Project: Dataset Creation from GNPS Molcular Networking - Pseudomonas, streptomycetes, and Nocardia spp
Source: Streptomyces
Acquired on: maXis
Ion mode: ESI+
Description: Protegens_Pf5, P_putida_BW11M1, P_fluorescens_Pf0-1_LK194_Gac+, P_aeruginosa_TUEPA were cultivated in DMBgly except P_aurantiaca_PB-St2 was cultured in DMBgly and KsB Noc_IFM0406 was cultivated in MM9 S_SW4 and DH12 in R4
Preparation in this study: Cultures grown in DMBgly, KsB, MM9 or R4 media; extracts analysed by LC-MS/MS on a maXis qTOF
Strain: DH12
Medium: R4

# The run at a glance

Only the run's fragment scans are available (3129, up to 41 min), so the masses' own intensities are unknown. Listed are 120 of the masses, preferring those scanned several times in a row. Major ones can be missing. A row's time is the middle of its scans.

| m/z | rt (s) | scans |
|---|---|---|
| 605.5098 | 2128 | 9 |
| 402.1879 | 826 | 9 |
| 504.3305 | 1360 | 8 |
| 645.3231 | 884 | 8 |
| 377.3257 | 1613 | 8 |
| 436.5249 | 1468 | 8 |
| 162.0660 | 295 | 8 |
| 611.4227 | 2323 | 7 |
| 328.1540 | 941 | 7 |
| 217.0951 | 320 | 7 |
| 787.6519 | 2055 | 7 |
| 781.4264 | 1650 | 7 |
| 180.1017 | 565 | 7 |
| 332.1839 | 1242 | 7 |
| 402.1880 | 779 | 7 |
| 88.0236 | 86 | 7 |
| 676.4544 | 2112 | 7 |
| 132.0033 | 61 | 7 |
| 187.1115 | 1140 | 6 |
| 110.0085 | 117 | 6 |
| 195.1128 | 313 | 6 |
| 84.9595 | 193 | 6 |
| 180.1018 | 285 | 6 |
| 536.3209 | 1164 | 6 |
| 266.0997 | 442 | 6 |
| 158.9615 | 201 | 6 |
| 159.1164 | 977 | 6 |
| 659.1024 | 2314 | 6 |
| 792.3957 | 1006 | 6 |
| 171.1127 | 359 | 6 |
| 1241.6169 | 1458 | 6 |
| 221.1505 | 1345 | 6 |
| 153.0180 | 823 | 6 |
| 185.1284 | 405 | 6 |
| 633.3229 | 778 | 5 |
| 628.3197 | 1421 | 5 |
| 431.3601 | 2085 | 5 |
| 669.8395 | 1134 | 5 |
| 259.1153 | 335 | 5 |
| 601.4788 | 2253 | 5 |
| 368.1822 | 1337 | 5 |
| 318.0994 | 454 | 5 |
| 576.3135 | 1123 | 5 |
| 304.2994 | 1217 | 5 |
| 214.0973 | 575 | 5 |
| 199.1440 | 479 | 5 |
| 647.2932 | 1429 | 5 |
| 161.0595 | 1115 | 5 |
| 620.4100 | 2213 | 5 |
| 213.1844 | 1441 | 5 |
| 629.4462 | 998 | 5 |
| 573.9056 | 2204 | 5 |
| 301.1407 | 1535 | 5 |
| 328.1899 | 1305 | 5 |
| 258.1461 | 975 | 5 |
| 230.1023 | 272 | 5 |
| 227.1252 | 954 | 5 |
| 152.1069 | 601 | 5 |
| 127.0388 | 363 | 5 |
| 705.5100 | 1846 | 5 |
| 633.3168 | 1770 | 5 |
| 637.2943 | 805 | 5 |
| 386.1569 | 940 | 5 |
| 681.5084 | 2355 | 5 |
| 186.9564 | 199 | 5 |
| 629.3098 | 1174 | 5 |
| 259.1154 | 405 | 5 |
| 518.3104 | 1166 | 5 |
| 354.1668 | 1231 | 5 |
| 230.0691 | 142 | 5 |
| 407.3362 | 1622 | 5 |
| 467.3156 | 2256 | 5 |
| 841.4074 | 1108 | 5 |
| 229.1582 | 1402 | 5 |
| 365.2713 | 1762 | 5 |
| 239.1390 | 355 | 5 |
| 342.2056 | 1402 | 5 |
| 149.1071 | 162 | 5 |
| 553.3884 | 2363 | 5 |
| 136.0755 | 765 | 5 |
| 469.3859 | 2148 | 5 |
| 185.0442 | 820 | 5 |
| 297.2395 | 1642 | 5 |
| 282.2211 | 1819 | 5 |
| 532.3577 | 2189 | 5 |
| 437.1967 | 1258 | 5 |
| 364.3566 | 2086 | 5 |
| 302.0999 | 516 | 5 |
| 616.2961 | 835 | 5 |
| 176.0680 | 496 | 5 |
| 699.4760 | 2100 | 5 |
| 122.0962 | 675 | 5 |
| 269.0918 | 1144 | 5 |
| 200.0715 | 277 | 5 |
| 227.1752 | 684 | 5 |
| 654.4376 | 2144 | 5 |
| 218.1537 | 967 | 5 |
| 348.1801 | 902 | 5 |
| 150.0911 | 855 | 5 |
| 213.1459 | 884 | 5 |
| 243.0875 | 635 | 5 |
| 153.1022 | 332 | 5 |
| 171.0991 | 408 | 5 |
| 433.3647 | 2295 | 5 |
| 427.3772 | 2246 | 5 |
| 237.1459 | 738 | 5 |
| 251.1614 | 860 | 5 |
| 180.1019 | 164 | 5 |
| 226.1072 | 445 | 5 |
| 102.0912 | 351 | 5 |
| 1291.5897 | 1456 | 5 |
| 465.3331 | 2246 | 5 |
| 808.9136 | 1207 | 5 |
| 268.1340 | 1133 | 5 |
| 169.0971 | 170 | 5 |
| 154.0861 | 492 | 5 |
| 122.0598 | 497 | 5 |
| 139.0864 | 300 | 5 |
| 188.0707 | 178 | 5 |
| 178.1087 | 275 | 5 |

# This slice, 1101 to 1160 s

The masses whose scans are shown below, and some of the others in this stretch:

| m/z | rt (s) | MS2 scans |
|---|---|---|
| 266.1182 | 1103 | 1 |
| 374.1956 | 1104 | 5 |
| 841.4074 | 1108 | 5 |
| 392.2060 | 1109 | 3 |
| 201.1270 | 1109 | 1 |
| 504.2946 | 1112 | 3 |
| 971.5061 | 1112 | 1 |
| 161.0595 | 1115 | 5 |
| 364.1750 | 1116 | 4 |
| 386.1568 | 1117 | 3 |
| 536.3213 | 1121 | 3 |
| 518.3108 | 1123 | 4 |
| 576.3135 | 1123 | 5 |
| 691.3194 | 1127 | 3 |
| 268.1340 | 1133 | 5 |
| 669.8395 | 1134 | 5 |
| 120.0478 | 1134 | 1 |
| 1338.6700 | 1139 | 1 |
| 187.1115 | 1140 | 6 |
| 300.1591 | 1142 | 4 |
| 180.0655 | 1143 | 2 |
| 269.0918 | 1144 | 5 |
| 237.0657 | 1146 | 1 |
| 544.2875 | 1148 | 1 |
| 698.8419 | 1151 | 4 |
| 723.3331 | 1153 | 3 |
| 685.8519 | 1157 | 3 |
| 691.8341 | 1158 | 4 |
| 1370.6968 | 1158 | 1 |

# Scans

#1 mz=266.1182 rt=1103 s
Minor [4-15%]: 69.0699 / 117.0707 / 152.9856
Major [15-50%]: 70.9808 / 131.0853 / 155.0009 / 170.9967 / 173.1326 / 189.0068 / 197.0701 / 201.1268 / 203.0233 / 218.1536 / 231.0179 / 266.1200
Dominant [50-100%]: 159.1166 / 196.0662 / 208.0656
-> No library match. Formula: undetermined. Small ions: 131.0853 C10H11+, 117.0707 C9H9+, 69.0699 C5H9+.

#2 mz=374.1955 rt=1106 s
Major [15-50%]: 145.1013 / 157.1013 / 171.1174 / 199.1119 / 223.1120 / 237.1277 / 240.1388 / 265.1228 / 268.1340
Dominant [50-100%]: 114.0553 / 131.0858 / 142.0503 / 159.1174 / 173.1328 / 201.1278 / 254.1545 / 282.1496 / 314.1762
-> Ion formula C21H28NO5+; adduct and structure open.
Assigned peaks: 114.0553: C5H8NO2+ | 131.0858: C10H11+ | 142.0503: C6H8NO3+ | 145.1013: C11H13+ | 157.1013: C12H13+ | 159.1174: C12H15+ | 171.1174: C13H15+ | 173.1328: C13H17+ | 199.1119: C14H15O+ | 201.1278: C14H17O+ | 223.1120: C16H15O+ | 237.1277: C17H17O+ | 240.1388: C16H18NO+ | 254.1545: C17H20NO+ | 265.1228: C18H17O2+ | 268.1340: C17H18NO2+ | 282.1496: C18H20NO2+ | 314.1762: C19H24NO3+

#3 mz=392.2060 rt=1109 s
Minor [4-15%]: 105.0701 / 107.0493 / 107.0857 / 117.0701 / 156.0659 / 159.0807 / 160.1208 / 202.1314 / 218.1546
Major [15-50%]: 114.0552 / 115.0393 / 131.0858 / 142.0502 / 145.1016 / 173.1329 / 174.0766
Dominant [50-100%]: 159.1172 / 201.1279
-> Ion formula C21H30NO6+; adduct and structure open.
Assigned peaks: 105.0701: C8H9+ | 107.0493: C7H7O+ | 107.0857: C8H11+ | 114.0552: C5H8NO2+ | 115.0393: C5H7O3+ | 117.0701: C9H9+ | 131.0858: C10H11+ | 142.0502: C6H8NO3+ | 145.1016: C11H13+ | 156.0659: C7H10NO3+ | 159.0807: C11H11O+ | 159.1172: C12H15+ | 173.1329: C13H17+ | 174.0766: C7H12NO4+ | 201.1279: C14H17O+ | 218.1546: C14H20NO+

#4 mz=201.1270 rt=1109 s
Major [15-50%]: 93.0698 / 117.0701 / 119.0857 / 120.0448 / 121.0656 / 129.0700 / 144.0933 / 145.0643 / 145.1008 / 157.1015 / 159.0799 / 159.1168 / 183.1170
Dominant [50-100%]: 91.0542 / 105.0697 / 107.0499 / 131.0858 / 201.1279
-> Ion formula C14H17O+; adduct and structure open.
Assigned peaks: 91.0542: C7H7+ | 93.0698: C7H9+ | 105.0697: C8H9+ | 107.0499: C7H7O+ | 117.0701: C9H9+ | 119.0857: C9H11+ | 121.0656: C8H9O+ | 129.0700: C10H9+ | 131.0858: C10H11+ | 144.0933: C11H12+• | 145.0643: C10H9O+ | 145.1008: C11H13+ | 157.1015: C12H13+ | 159.0799: C11H11O+ | 159.1168: C12H15+ | 183.1170: C14H15+ | 201.1279: precursor

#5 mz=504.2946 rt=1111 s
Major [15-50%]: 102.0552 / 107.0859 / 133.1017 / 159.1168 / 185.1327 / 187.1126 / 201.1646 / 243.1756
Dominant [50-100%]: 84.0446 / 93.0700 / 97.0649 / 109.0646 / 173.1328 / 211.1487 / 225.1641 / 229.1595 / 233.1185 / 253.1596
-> Ion formula C28H42NO7+; adduct and structure open.
Assigned peaks: 84.0446: C4H6NO+ | 93.0700: C7H9+ | 97.0649: C6H9O+ | 102.0552: C4H8NO2+ | 107.0859: C8H11+ | 109.0646: C7H9O+ | 133.1017: C10H13+ | 159.1168: C12H15+ | 173.1328: C13H17+ | 185.1327: C14H17+ | 187.1126: C13H15O+ | 201.1646: C15H21+ | 211.1487: C16H19+ | 225.1641: C17H21+ | 229.1595: C16H21O+ | 233.1185: C14H17O3+ | 243.1756: C17H23O+ | 253.1596: C18H21O+

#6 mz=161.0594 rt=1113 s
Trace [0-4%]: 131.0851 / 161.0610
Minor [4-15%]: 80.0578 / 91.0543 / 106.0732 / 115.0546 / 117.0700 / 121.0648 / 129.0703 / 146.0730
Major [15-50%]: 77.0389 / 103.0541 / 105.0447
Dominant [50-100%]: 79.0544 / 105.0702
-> Ion formula C10H9O2+; adduct and structure open.
Assigned peaks: 77.0389: C6H5+ | 79.0544: C6H7+ | 91.0543: C7H7+ | 103.0541: C8H7+ | 105.0702: C8H9+ | 115.0546: C9H7+ | 117.0700: C9H9+ | 161.0610: precursor

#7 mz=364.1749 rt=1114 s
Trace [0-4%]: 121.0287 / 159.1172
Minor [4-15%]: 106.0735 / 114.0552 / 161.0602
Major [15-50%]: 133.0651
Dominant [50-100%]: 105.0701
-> Likely formula C19H25NO6 ([M+H]+, ion C19H26NO6+).
Assigned peaks: 105.0701: C8H9+ | 114.0552: C5H8NO2+ | 133.0651: C9H9O+ | 161.0602: C10H9O2+

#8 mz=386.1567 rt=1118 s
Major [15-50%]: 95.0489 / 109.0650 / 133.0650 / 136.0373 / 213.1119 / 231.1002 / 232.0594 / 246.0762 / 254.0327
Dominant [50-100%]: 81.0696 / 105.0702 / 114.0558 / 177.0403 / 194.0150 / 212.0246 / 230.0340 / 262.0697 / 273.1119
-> Comes out with scan 7, and together they fit one molecule, C19H25NO6, as [M+H]+ there and [M+Na]+ here. So this ion is probably C19H25NNaO6+.
Assigned peaks: 81.0696: C6H9+ | 95.0489: C6H7O+ | 105.0702: C8H9+ | 109.0650: C7H9O+ | 114.0558: C5H8NO2+ | 133.0650: C9H9O+ | 136.0373: C5H7NNaO2+ | 177.0403: C6H9O6+ | 213.1119: C11H17O4+ | 231.1002: C12H16NaO3+ | 232.0594: C10H11NNaO4+ | 246.0762: C13H12NO4+ | 262.0697: C11H13NNaO5+ | 273.1119: C16H17O4+

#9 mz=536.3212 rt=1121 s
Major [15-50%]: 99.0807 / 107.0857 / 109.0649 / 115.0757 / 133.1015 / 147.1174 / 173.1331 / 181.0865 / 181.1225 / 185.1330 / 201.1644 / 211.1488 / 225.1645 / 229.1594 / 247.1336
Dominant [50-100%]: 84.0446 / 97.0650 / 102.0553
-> Ion formula C29H46NO8+; adduct and structure open.
Assigned peaks: 84.0446: C4H6NO+ | 97.0650: C6H9O+ | 99.0807: C6H11O+ | 102.0553: C4H8NO2+ | 107.0857: C8H11+ | 109.0649: C7H9O+ | 115.0757: C6H11O2+ | 133.1015: C10H13+ | 147.1174: C11H15+ | 173.1331: C13H17+ | 181.0865: C10H13O3+ | 181.1225: C11H17O2+ | 185.1330: C14H17+ | 201.1644: C15H21+ | 211.1488: C16H19+ | 225.1645: C17H21+ | 229.1594: C16H21O+ | 247.1336: C15H19O3+

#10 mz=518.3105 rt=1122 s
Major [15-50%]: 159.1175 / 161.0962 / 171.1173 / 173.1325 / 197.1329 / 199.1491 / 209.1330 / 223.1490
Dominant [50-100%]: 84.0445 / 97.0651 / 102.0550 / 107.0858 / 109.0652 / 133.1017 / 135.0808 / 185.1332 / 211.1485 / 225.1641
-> Likely formula C29H43NO7 ([M+H]+, ion C29H44NO7+).
Assigned peaks: 84.0445: C4H6NO+ | 97.0651: C6H9O+ | 102.0550: C4H8NO2+ | 107.0858: C8H11+ | 109.0652: C7H9O+ | 133.1017: C10H13+ | 135.0808: C9H11O+ | 159.1175: C12H15+ | 161.0962: C11H13O+ | 171.1173: C13H15+ | 173.1325: C13H17+ | 185.1332: C14H17+ | 197.1329: C15H17+ | 199.1491: C15H19+ | 209.1330: C16H17+ | 211.1485: C16H19+ | 223.1490: C17H19+ | 225.1641: C17H21+

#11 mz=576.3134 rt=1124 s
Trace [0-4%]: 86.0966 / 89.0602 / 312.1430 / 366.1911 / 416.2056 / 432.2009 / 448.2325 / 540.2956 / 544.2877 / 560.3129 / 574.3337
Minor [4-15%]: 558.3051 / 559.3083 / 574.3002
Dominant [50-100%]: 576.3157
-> Likely formula C29H47NO9 ([M+Na]+, ion C29H47NNaO9+).
Assigned peaks: 86.0966: C5H12N+ | 312.1430: C13H23NNaO6+ | 432.2009: C21H31NNaO7+ | 558.3051: C29H45NNaO8+ | 576.3157: precursor

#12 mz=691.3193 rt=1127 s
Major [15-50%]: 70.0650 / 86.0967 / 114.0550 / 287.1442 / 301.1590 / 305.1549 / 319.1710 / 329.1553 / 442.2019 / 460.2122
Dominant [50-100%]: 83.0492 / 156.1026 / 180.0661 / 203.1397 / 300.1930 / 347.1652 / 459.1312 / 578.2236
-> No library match. Tentative formulas, best first: C36H48N2NaO10+ 0.13. Small ions: 156.1026 C8H14NO2+, 114.0550 C5H8NO2+, 86.0967 C5H12N+, 83.0492 C5H7O+, 70.0650 C4H8N+. Often a marker: 86.0967 (leucine or isoleucine immonium), 70.0650 (proline immonium); isomers are possible.

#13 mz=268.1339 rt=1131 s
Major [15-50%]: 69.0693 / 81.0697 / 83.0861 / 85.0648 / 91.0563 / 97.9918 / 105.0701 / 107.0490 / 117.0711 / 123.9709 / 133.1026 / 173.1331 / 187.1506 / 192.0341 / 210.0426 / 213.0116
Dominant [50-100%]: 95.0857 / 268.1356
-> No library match. Formula: undetermined. Small ions: 173.1331 C13H17+, 107.0490 C7H7O+, 105.0701 C8H9+, 95.0857 C7H11+, 85.0648 C5H9O+, 83.0861 C6H11+, 81.0697 C6H9+.

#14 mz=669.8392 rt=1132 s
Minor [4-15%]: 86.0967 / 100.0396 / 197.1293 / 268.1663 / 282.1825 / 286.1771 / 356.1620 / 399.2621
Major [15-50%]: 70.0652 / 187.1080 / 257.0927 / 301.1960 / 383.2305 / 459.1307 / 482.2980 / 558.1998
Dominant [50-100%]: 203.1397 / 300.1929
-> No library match. Formula: undetermined. Small ions: 100.0396 C4H6NO2+, 86.0967 C5H12N+, 70.0652 C4H8N+. Often a marker: 70.0652 (proline immonium); isomers are possible.

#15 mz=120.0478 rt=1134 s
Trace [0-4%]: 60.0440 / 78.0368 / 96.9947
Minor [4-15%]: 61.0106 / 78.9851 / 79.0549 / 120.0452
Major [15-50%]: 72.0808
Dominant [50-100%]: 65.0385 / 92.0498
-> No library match. Formula: undetermined. Small ions: 72.0808 C4H10N+.

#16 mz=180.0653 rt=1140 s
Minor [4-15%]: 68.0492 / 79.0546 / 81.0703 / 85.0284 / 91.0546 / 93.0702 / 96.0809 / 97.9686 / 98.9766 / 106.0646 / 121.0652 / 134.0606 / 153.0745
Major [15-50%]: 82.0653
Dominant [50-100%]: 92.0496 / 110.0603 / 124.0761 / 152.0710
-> Ion formula C9H10NO3+; adduct and structure open.
Assigned peaks: 68.0492: C4H6N+ | 79.0546: C6H7+ | 81.0703: C6H9+ | 82.0653: C5H8N+ | 85.0284: C4H5O2+ | 91.0546: C7H7+ | 92.0496: C6H6N+ | 93.0702: C7H9+ | 96.0809: C6H10N+ | 106.0646: C7H8N+ | 110.0603: C6H8NO+ | 121.0652: C8H9O+ | 124.0761: C7H10NO+ | 134.0606: C8H8NO+ | 152.0710: C8H10NO2+

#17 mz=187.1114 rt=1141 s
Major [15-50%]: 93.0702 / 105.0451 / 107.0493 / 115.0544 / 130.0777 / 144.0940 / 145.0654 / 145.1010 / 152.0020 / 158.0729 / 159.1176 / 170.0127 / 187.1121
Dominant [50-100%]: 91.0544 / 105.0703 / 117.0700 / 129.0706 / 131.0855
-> Ion formula C13H15O+; adduct and structure open.
Assigned peaks: 91.0544: C7H7+ | 93.0702: C7H9+ | 105.0703: C8H9+ | 107.0493: C7H7O+ | 115.0544: C9H7+ | 117.0700: C9H9+ | 129.0706: C10H9+ | 130.0777: C10H10+• | 131.0855: C10H11+ | 144.0940: C11H12+• | 145.0654: C10H9O+ | 145.1010: C11H13+ | 158.0729: C11H10O+• | 159.1176: C12H15+ | 187.1121: precursor

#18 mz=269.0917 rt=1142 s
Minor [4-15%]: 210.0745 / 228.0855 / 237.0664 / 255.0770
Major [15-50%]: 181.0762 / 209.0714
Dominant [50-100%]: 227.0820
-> Ion formula C15H13N2O3+; adduct and structure open.
Assigned peaks: 181.0762: C12H9N2+ | 209.0714: C13H9N2O+ | 227.0820: C13H11N2O2+ | 237.0664: C14H9N2O2+ | 255.0770: C14H11N2O3+

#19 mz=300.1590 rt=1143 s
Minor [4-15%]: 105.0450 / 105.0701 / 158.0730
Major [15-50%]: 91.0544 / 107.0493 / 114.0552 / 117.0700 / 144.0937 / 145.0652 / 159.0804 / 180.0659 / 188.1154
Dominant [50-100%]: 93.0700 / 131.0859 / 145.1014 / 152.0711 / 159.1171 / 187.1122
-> Likely formula C18H21NO3 ([M+H]+, ion C18H22NO3+).
Chance of each structure: CC=CC=C(C)C=CC=CC=CC(=O)NC1=C(O)CCC1=O as [M+H]+ 0.07 | CC=CC=C(C)C=CC=CC(O)CC(=O)NC1=C(O)CCC1=O as [M+H-H2O]+ 0.04 | not listed 0.89
Assigned peaks: 91.0544: C7H7+ | 93.0700: C7H9+ | 105.0701: C8H9+ | 107.0493: C7H7O+ | 114.0552: C5H8NO2+ | 117.0700: C9H9+ | 131.0859: C10H11+ | 144.0937: C11H12+• | 145.0652: C10H9O+ | 145.1014: C11H13+ | 152.0711: C8H10NO2+ | 158.0730: C11H10O+• | 159.0804: C11H11O+ | 159.1171: C12H15+ | 180.0659: C9H10NO3+ | 187.1122: C13H15O+

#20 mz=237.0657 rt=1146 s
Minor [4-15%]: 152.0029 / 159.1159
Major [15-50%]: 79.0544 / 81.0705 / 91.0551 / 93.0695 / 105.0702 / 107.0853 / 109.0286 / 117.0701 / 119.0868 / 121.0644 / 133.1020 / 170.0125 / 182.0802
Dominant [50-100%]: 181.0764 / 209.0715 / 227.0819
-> Ion formula probably C14H9N2O2+. This spectrum alone may not be enough to confirm it.

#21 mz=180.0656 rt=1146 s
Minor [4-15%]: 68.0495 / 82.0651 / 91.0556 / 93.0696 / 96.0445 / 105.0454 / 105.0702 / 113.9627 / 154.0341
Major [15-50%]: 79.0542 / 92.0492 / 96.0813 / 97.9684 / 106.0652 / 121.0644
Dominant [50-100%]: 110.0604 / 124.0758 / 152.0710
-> Ion formula C9H10NO3+; adduct and structure open.
Assigned peaks: 68.0495: C4H6N+ | 79.0542: C6H7+ | 82.0651: C5H8N+ | 92.0492: C6H6N+ | 93.0696: C7H9+ | 96.0445: C5H6NO+ | 96.0813: C6H10N+ | 105.0702: C8H9+ | 106.0652: C7H8N+ | 110.0604: C6H8NO+ | 121.0644: C8H9O+ | 124.0758: C7H10NO+ | 152.0710: C8H10NO2+

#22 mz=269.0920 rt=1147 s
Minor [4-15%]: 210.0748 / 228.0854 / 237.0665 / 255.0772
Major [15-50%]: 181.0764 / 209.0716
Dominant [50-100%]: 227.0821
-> Likely formula C15H12N2O3 ([M+H]+, ion C15H13N2O3+).
Chance of each structure for C15H12N2O3 [M+H]+: COC(=O)c1cc2c([nH]c3ccccc32)c(C(C)=O)n1 0.14 | COC(=O)c1cc2c([nH]c3ccccc32)c(C=CO)n1 (in silico) 0.09 | COC(=O)c1nc(C=O)c2[nH]c3ccccc3c2c1C 0.06 | not listed 0.71
Assigned peaks: 181.0764: C12H9N2+ | 209.0716: C13H9N2O+ | 227.0821: C13H11N2O2+ | 237.0665: C14H9N2O2+ | 255.0772: C14H11N2O3+

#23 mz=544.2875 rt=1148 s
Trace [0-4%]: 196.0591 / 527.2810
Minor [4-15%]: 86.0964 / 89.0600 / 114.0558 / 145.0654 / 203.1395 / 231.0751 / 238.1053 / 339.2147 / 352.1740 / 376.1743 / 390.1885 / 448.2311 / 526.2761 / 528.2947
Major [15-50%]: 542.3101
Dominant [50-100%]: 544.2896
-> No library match. Formula: undetermined. Small ions: 114.0558 C5H8NO2+, 89.0600 C4H9O2+, 86.0964 C5H12N+. Often a marker: 89.0600 (polyethylene glycol unit), 86.0964 (leucine or isoleucine immonium); isomers are possible.

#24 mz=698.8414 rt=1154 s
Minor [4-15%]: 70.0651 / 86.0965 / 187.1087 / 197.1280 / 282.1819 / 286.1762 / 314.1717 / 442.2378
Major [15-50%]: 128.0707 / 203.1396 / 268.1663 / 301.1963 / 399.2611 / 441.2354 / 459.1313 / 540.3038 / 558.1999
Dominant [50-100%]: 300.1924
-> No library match. Formula: undetermined. Small ions: 128.0707 C6H10NO2+, 86.0965 C5H12N+, 70.0651 C4H8N+.

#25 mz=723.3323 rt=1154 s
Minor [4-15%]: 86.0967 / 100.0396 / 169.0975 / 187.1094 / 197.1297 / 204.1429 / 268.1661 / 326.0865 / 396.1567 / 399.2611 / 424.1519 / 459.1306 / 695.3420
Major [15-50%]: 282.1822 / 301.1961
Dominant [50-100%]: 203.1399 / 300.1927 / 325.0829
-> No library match. Formula: undetermined. Small ions: 169.0975 C8H13N2O2+, 100.0396 C4H6NO2+, 86.0967 C5H12N+.

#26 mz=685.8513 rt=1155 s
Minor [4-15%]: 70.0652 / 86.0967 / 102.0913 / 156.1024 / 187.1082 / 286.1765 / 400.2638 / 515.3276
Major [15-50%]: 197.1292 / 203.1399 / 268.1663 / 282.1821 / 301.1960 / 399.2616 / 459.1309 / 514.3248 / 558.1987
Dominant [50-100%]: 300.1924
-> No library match. Formula: undetermined. Small ions: 156.1024 C8H14NO2+, 102.0913 C5H12NO+, 86.0967 C5H12N+, 70.0652 C4H8N+.

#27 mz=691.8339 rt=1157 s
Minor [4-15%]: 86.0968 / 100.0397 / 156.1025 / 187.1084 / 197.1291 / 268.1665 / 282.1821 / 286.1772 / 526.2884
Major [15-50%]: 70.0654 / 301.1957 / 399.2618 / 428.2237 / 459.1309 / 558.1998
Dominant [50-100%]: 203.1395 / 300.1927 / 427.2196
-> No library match. Formula: undetermined. Small ions: 156.1025 C8H14NO2+, 100.0397 C4H6NO2+, 86.0968 C5H12N+, 70.0654 C4H8N+. Often a marker: 70.0654 (proline immonium); isomers are possible.

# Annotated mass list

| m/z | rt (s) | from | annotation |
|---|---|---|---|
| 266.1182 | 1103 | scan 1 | unknown |
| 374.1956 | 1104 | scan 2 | C21H28NO5+ |
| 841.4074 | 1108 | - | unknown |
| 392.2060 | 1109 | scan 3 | C21H30NO6+ |
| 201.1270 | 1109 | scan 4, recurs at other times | C14H17O+ (perhaps background, or a peak's tail) |
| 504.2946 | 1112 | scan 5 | C28H42NO7+ |
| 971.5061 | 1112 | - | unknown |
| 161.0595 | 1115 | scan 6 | C10H9O2+ |
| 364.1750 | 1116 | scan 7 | probably C19H25NO6 [M+H]+ |
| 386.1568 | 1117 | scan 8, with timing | probably [M+Na]+ of the molecule that gives 364.1750 (C19H25NO6) |
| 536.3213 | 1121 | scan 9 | C29H46NO8+ |
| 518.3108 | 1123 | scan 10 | probably C29H43NO7 [M+H]+ |
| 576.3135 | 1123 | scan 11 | probably C29H47NO9 [M+Na]+ |
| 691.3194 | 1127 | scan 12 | unknown |
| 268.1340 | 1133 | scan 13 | unknown |
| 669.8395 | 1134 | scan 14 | unknown |
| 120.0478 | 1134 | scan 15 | unknown |
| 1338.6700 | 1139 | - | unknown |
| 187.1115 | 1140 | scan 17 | C13H15O+ |
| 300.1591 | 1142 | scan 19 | probably C18H21NO3 [M+H]+ |
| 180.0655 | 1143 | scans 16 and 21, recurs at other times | C9H10NO3+ (perhaps background, or a peak's tail) |
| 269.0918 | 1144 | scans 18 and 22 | probably C15H12N2O3 [M+H]+ |
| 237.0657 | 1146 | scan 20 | tentatively C14H9N2O2+ |
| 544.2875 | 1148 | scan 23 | unknown |
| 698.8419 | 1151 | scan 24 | unknown |
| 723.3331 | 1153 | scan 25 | unknown |
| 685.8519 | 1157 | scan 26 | unknown |
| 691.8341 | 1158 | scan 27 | unknown |
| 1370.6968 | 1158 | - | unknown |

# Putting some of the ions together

- At 1116 s, 2 masses probably come from one molecule, C19H25NO6: 364.1750 [M+H]+ and 386.1568 [M+Na]+.